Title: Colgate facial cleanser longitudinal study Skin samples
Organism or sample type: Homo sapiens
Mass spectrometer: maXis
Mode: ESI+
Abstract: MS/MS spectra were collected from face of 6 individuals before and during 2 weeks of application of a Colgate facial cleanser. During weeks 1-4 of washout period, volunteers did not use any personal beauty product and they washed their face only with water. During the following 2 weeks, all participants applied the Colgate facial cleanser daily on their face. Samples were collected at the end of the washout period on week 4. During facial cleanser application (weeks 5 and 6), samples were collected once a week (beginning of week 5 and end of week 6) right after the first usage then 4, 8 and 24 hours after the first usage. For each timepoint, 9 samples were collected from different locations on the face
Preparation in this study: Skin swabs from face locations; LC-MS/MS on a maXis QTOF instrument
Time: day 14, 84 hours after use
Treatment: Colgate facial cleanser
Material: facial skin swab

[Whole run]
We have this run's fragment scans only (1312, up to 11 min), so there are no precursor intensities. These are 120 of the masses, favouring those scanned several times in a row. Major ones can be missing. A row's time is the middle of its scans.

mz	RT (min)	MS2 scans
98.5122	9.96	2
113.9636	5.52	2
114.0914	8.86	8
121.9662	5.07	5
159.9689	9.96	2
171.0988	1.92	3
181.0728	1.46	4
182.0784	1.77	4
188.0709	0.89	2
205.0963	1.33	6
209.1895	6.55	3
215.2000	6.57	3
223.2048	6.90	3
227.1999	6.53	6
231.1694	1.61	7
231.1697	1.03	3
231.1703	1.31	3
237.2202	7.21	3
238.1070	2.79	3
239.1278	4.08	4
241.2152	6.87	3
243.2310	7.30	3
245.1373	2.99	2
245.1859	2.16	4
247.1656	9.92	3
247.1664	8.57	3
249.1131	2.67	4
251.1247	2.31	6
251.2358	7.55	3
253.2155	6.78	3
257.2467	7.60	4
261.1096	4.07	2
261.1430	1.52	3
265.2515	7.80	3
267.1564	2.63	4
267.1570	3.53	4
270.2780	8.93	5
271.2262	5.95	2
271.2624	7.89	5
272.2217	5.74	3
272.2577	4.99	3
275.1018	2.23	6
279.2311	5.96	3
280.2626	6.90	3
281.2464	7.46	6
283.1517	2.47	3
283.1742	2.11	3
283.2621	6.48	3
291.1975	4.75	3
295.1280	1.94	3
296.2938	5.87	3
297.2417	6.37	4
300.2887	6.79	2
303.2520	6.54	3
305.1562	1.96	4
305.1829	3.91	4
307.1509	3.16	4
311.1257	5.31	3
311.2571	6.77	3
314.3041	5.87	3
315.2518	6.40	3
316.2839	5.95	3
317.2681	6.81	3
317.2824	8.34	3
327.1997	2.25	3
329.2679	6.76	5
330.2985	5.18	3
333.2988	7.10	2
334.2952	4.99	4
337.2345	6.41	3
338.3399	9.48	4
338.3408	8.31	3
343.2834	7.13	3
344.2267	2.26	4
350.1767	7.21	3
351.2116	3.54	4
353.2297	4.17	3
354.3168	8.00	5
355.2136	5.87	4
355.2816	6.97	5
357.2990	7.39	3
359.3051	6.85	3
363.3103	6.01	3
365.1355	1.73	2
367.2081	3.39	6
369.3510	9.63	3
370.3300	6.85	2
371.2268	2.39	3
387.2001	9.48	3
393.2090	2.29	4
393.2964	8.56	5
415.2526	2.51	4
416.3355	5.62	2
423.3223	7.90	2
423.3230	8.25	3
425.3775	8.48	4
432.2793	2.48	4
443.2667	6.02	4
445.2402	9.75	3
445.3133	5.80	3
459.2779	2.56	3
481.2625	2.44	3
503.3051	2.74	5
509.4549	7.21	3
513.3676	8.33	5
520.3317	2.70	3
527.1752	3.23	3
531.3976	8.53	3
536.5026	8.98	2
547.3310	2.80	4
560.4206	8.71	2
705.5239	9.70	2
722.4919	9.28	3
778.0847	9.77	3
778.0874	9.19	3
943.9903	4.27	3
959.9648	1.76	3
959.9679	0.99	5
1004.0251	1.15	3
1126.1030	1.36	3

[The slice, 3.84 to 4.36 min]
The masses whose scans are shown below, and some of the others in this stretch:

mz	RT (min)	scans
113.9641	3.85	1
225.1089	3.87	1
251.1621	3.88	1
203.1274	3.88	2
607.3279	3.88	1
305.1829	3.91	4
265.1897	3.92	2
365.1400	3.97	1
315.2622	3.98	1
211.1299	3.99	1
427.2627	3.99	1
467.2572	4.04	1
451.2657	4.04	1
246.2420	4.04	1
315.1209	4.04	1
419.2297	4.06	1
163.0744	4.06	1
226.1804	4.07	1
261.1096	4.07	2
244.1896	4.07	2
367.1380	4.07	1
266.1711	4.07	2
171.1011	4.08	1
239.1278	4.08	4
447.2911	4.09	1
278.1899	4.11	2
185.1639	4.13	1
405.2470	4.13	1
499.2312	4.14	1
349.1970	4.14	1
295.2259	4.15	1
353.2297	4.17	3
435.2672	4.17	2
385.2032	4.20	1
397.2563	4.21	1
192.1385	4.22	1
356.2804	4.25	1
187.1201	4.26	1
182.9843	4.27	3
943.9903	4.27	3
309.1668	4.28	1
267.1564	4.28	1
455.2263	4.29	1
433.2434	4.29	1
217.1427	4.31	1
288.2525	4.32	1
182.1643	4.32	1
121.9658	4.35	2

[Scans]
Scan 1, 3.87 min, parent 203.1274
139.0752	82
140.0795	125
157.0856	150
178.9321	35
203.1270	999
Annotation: Ion formula probably C10H19O4+. Confidence 0.57.
Structure candidates for C10H18O4 [M+H]+, most likely first: 8-ethoxy-8-oxooctanoic acid, CCOC(=O)CCCCCCC(=O)O 0.13; Diethyl adipate, CCOC(=O)CCCCC(=O)OCC 0.04; Sebacic acid, O=C(O)CCCCCCCCC(=O)O 0.03; not listed 0.80
Annotated peaks: 139.0752 C8H11O2+; 157.0856 C8H13O3+; 203.1270 precursor

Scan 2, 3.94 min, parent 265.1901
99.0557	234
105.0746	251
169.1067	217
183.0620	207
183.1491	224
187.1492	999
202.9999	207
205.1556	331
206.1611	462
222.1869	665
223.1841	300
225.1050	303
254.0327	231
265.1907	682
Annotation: Ion formula probably C15H25N2O2+.

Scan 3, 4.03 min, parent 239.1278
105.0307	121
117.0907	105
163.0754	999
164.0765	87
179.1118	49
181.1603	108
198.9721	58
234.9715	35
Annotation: Ion C13H19O4+, likely [M+H]+ of C13H18O4; structure open. A better scan would help confirm this. Confidence 0.93.
Structure candidates for C13H18O4 [M+H]+, most likely first: 1-(2-hydroxypropoxy)propan-2-yl benzoate, CC(O)COCC(C)OC(=O)c1ccccc1 0.17; 1-(1-hydroxypropan-2-yloxy)propan-2-yl benzoate, CC(CO)OCC(C)OC(=O)c1ccccc1 0.08; 2-(2-hydroxypropoxy)propyl benzoate, CC(O)COC(C)COC(=O)c1ccccc1 0.08; 3-(3-hydroxypropoxy)propyl benzoate, O=C(OCCCOCCCO)c1ccccc1 0.05; 2-(1-hydroxypropan-2-yloxy)propyl benzoate, CC(CO)OC(C)COC(=O)c1ccccc1 0.04; not listed 0.58
Annotated peaks: 117.0907 C6H13O2+; 163.0754 C10H11O2+

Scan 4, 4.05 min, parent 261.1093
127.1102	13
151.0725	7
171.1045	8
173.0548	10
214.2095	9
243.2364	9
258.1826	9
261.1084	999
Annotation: Elutes with scan 3, and the two masses fit one molecule, C13H18O4, as [M+H]+ there and [M+Na]+ here. That would make the ion C13H18NaO4+.

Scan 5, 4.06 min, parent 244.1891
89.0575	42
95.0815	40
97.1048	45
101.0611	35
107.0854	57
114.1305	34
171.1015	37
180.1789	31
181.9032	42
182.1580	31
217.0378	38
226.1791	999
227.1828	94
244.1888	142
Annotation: [M+H]+ of C13H25NO3; a weak lead is N-Undecanoylglycine, CCCCCCCCCCC(=O)NCC(=O)O or something close to it. A better scan would help confirm this. Confidence 0.52.
Annotated peaks: 107.0854 C8H11+; 226.1791 C13H24NO2+; 244.1888 precursor

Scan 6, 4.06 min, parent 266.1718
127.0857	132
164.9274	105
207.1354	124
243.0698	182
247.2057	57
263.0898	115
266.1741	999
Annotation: Comes out with scan 5, and the two masses fit one molecule, C13H25NO3, as [M+H]+ there and [M+Na]+ here. That would make the ion C13H25NNaO3+.

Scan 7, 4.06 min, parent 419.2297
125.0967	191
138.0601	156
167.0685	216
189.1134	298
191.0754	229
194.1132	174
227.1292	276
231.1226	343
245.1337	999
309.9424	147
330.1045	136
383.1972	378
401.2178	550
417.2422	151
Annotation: Ion formula probably C20H35O9+. A better scan would help confirm this. Much of the strong signal is not assigned to this ion.

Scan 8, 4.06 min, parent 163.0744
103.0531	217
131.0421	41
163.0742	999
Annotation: Ion C10H11O2+, likely [M+H]+ of C10H10O2; structure open. A better scan would help confirm this. Confidence 0.80.
Structure candidates for C10H10O2 [M+H]+, most likely first: 2-Methoxy-4-allylidene-2,5-cyclohexadiene-1-one, C=CC=C1C=CC(=O)C(OC)=C1 0.22; Benzoylacetone, CC(=O)CC(=O)c1ccccc1 0.06; methyl tetracyclo[3.3.0.02,4.03,6]oct-7-ene-4-carboxylate, COC(=O)C12C3C4C=CC3C1C42 0.06; Methylcinnamate, COC(=O)C=Cc1ccccc1 0.05; not listed 0.61
Annotated peaks: 103.0531 C8H7+; 163.0742 precursor

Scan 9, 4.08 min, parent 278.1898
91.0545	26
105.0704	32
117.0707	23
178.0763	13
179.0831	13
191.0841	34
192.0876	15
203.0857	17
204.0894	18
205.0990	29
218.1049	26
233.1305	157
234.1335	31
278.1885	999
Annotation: Composition C20H24N+; not identified further. Confidence 1.00.
Annotated peaks: 91.0545 C7H7+; 105.0704 C8H9+; 117.0707 C9H9+; 191.0841 C15H11+; 233.1305 C18H17+; 278.1885 precursor

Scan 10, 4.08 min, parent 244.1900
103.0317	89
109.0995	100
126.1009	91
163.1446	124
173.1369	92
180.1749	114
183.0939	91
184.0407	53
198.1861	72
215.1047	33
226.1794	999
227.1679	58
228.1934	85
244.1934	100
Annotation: Ion C13H26NO3+, likely [M+H]+ of C13H25NO3; structure open. A better scan would help confirm this. Confidence 0.93.
Annotated peaks: 180.1749 C12H22N+; 198.1861 C12H24NO+; 226.1794 C13H24NO2+; 244.1934 precursor

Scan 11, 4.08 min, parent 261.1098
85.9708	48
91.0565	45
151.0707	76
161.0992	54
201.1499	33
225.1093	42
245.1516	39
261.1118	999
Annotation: Elutes with scan 3, and the two masses fit one molecule, C13H18O4, as [M+H]+ there and [M+Na]+ here. The ion is then C13H18NaO4+.

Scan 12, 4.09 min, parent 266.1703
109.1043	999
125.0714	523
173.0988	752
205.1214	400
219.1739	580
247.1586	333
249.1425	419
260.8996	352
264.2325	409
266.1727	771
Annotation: Comes out with scan 5, and the two masses fit one molecule, C13H25NO3, as [M+H]+ there and [M+Na]+ here. So this ion is probably C13H25NNaO3+.

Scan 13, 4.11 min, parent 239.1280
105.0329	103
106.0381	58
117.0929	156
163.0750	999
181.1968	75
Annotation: Ion C13H19O4+, likely [M+H]+ of C13H18O4; structure open. A better scan would help confirm this. Confidence 0.77.
Structure candidates for C13H18O4 [M+H]+, most likely first: 1-(2-hydroxypropoxy)propan-2-yl benzoate, CC(O)COCC(C)OC(=O)c1ccccc1 0.26; 3-(3-hydroxypropoxy)propyl benzoate, O=C(OCCCOCCCO)c1ccccc1 0.09; 2-(2-hydroxypropoxy)propyl benzoate, CC(O)COC(C)COC(=O)c1ccccc1 0.04; 1-(1-hydroxypropan-2-yloxy)propan-2-yl benzoate, CC(CO)OCC(C)OC(=O)c1ccccc1 0.04; not listed 0.57
Annotated peaks: 105.0329 C7H5O+; 163.0750 C10H11O2+

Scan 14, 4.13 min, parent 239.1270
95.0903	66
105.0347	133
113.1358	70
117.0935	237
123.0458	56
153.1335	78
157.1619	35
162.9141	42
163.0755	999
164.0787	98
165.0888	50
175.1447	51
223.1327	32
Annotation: Ion C13H19O4+, likely [M+H]+ of C13H18O4; structure open. A better scan would help confirm this. Confidence 0.92.
Annotated peaks: 105.0347 C7H5O+; 163.0755 C10H11O2+

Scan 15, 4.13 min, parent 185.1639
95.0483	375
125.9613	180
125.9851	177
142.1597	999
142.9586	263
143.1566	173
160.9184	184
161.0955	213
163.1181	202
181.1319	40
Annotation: Composition C10H21N2O+; not identified further. A better scan would help confirm this.

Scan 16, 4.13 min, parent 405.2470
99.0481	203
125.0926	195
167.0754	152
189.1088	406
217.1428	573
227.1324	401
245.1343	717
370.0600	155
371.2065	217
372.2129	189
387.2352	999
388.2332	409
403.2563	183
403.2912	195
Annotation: Composition C20H37O8+; not identified further. A better scan would help confirm this. Much of the strong signal is not assigned to this ion.

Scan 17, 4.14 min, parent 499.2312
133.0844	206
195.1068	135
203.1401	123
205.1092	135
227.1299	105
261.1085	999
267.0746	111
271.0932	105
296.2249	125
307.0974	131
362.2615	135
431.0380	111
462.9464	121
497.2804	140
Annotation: Elutes with scan 3, and the two masses fit one molecule, C13H18O4, as [M+H]+ there and [2M+Na]+ here. So this ion is probably C26H36NaO8+.

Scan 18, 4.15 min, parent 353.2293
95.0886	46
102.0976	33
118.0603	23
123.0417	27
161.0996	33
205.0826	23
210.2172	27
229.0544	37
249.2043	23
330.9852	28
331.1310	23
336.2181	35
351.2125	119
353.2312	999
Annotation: Ion formula probably C20H33O5+. A better scan would help confirm this.

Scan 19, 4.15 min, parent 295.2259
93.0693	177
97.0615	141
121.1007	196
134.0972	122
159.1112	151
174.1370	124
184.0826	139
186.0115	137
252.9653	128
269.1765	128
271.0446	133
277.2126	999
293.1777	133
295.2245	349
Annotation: Ion formula probably C18H31O3+. Much of the strong signal is not assigned to this ion.

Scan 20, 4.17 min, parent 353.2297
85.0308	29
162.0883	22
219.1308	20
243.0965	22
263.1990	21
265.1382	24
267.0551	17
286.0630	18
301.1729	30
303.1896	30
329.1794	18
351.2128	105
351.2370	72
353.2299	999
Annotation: Ion formula probably C20H33O5+. A better scan would help confirm this.

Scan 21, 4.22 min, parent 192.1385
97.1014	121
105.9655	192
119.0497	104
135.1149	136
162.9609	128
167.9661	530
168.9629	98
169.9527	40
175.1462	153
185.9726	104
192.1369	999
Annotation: Composition C12H18NO+; not identified further. A better scan would help confirm this.

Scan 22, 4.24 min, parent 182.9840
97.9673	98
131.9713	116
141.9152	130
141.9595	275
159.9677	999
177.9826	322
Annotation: Likely inorganic or metal-containing ion. Confidence 0.80.

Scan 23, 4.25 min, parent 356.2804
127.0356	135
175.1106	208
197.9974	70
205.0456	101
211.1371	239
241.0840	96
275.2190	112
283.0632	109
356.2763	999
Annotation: Ion formula probably C20H38NO4+. A better scan would help confirm this.

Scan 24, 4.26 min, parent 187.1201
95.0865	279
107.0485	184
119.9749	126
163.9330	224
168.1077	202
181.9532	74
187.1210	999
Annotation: Ion formula probably C10H16N2Na+. This ion alone may not settle the call.

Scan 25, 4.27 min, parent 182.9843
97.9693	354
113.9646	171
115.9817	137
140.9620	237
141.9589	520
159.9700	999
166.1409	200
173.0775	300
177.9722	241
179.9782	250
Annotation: Likely inorganic or metal-containing ion. Confidence 0.80.

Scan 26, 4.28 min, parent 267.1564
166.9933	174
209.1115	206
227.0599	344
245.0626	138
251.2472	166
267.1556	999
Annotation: Composition C13H24NaO4+; not identified further. A better scan would help confirm this. Much of the strong signal is not assigned to this ion.

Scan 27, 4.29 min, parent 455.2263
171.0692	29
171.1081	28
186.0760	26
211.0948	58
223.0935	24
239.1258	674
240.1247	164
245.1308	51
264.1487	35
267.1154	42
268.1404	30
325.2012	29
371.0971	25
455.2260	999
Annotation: Ion formula probably C21H36NaO9+.
Annotated peaks: 325.2012 C18H29O5+; 455.2260 precursor

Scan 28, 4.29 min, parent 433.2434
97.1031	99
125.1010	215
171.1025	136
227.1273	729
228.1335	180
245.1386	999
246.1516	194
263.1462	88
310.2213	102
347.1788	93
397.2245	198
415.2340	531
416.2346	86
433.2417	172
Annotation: Ion formula probably C21H37O9+.
Annotated peaks: 171.1025 C9H15O3+; 227.1273 C12H19O4+; 245.1386 C12H21O5+; 397.2245 C21H33O7+; 415.2340 C21H35O8+; 433.2417 precursor

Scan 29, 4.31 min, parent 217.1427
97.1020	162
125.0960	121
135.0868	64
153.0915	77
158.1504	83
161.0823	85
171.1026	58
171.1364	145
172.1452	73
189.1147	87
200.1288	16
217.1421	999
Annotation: Ion C11H21O4+, likely [M+H]+ of C11H20O4; structure open. Confidence 0.91.
Annotated peaks: 97.1020 C7H13+; 125.0960 C8H13O+; 153.0915 C9H13O2+; 171.1026 C9H15O3+; 217.1421 precursor

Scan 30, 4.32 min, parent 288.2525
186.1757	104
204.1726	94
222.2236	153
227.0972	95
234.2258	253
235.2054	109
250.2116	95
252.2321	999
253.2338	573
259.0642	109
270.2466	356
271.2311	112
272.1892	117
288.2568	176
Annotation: Ion C16H34NO3+, likely [M+H]+ of C16H33NO3; structure open. Much of the strong signal is not assigned to this ion.

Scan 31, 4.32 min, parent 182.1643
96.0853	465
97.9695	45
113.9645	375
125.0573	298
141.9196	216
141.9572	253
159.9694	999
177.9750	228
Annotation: Ion formula probably C10H20N3+. This ion alone may not settle the call. Much of the strong signal is not assigned to this ion.

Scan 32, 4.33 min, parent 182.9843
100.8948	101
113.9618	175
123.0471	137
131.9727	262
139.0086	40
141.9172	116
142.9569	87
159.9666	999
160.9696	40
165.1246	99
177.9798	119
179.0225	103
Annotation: Likely inorganic or metal-containing ion. Confidence 0.80.

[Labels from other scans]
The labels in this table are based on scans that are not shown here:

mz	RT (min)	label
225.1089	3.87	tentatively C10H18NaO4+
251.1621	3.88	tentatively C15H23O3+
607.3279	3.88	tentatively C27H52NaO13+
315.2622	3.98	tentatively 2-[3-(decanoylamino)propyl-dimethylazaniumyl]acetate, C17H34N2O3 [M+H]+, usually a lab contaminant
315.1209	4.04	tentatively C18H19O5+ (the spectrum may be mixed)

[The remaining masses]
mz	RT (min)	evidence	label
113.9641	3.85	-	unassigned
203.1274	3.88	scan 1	tentatively C10H19O4+
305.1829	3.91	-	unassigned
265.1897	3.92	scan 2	tentatively C15H25N2O2+
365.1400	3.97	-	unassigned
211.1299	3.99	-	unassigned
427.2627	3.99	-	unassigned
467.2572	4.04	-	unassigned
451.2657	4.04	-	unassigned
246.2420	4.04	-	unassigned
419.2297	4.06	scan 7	tentatively C20H35O9+ (the spectrum may be mixed)
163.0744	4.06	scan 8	probably C10H10O2 [M+H]+
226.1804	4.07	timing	probably [M+H-H2O]+ of the molecule that gives 244.1896 (tentatively N-Undecanoylglycine or an isomer)
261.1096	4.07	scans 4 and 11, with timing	probably [M+Na]+ of the molecule that gives 239.1278 (C13H18O4)
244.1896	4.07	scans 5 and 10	tentatively N-Undecanoylglycine or an isomer, C13H25NO3 [M+H]+
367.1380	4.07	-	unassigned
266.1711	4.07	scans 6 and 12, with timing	probably [M+Na]+ of the molecule that gives 244.1896 (tentatively N-Undecanoylglycine or an isomer)
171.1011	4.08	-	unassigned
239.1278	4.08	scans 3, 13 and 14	probably C13H18O4 [M+H]+
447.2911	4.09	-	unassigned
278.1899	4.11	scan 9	C20H24N+
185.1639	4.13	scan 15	probably C10H21N2O+
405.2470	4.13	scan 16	probably C20H37O8+ (the spectrum may be mixed)
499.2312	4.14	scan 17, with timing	probably [2M+Na]+ of the molecule that gives 239.1278 (C13H18O4)
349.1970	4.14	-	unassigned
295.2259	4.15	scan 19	tentatively C18H31O3+ (the spectrum may be mixed)
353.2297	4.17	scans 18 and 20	tentatively C20H33O5+
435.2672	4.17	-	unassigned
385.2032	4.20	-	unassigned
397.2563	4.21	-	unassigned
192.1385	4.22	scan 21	probably C12H18NO+
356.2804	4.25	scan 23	tentatively C20H38NO4+
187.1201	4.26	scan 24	tentatively C10H16N2Na+
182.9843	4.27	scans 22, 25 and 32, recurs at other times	probably an inorganic or metal-containing ion (perhaps background, or a peak's tail)
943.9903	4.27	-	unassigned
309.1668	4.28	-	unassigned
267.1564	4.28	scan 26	probably C13H24NaO4+ (the spectrum may be mixed)
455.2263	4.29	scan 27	tentatively C21H36NaO9+
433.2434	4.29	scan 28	tentatively C21H37O9+
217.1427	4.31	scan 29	probably C11H20O4 [M+H]+
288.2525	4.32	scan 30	probably C16H33NO3 [M+H]+ (the spectrum may be mixed)
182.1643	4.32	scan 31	tentatively C10H20N3+ (the spectrum may be mixed)
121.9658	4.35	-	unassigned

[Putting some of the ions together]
- At 4.07 min, 3 masses probably come from one molecule, tentatively N-Undecanoylglycine or an isomer (C13H25NO3): 244.1896 [M+H]+, 266.1711 [M+Na]+ and 226.1804 [M+H-H2O]+.
- At 4.08 min, 3 masses probably come from one molecule, C13H18O4: 239.1278 [M+H]+, 261.1096 [M+Na]+ and 499.2312 [2M+Na]+.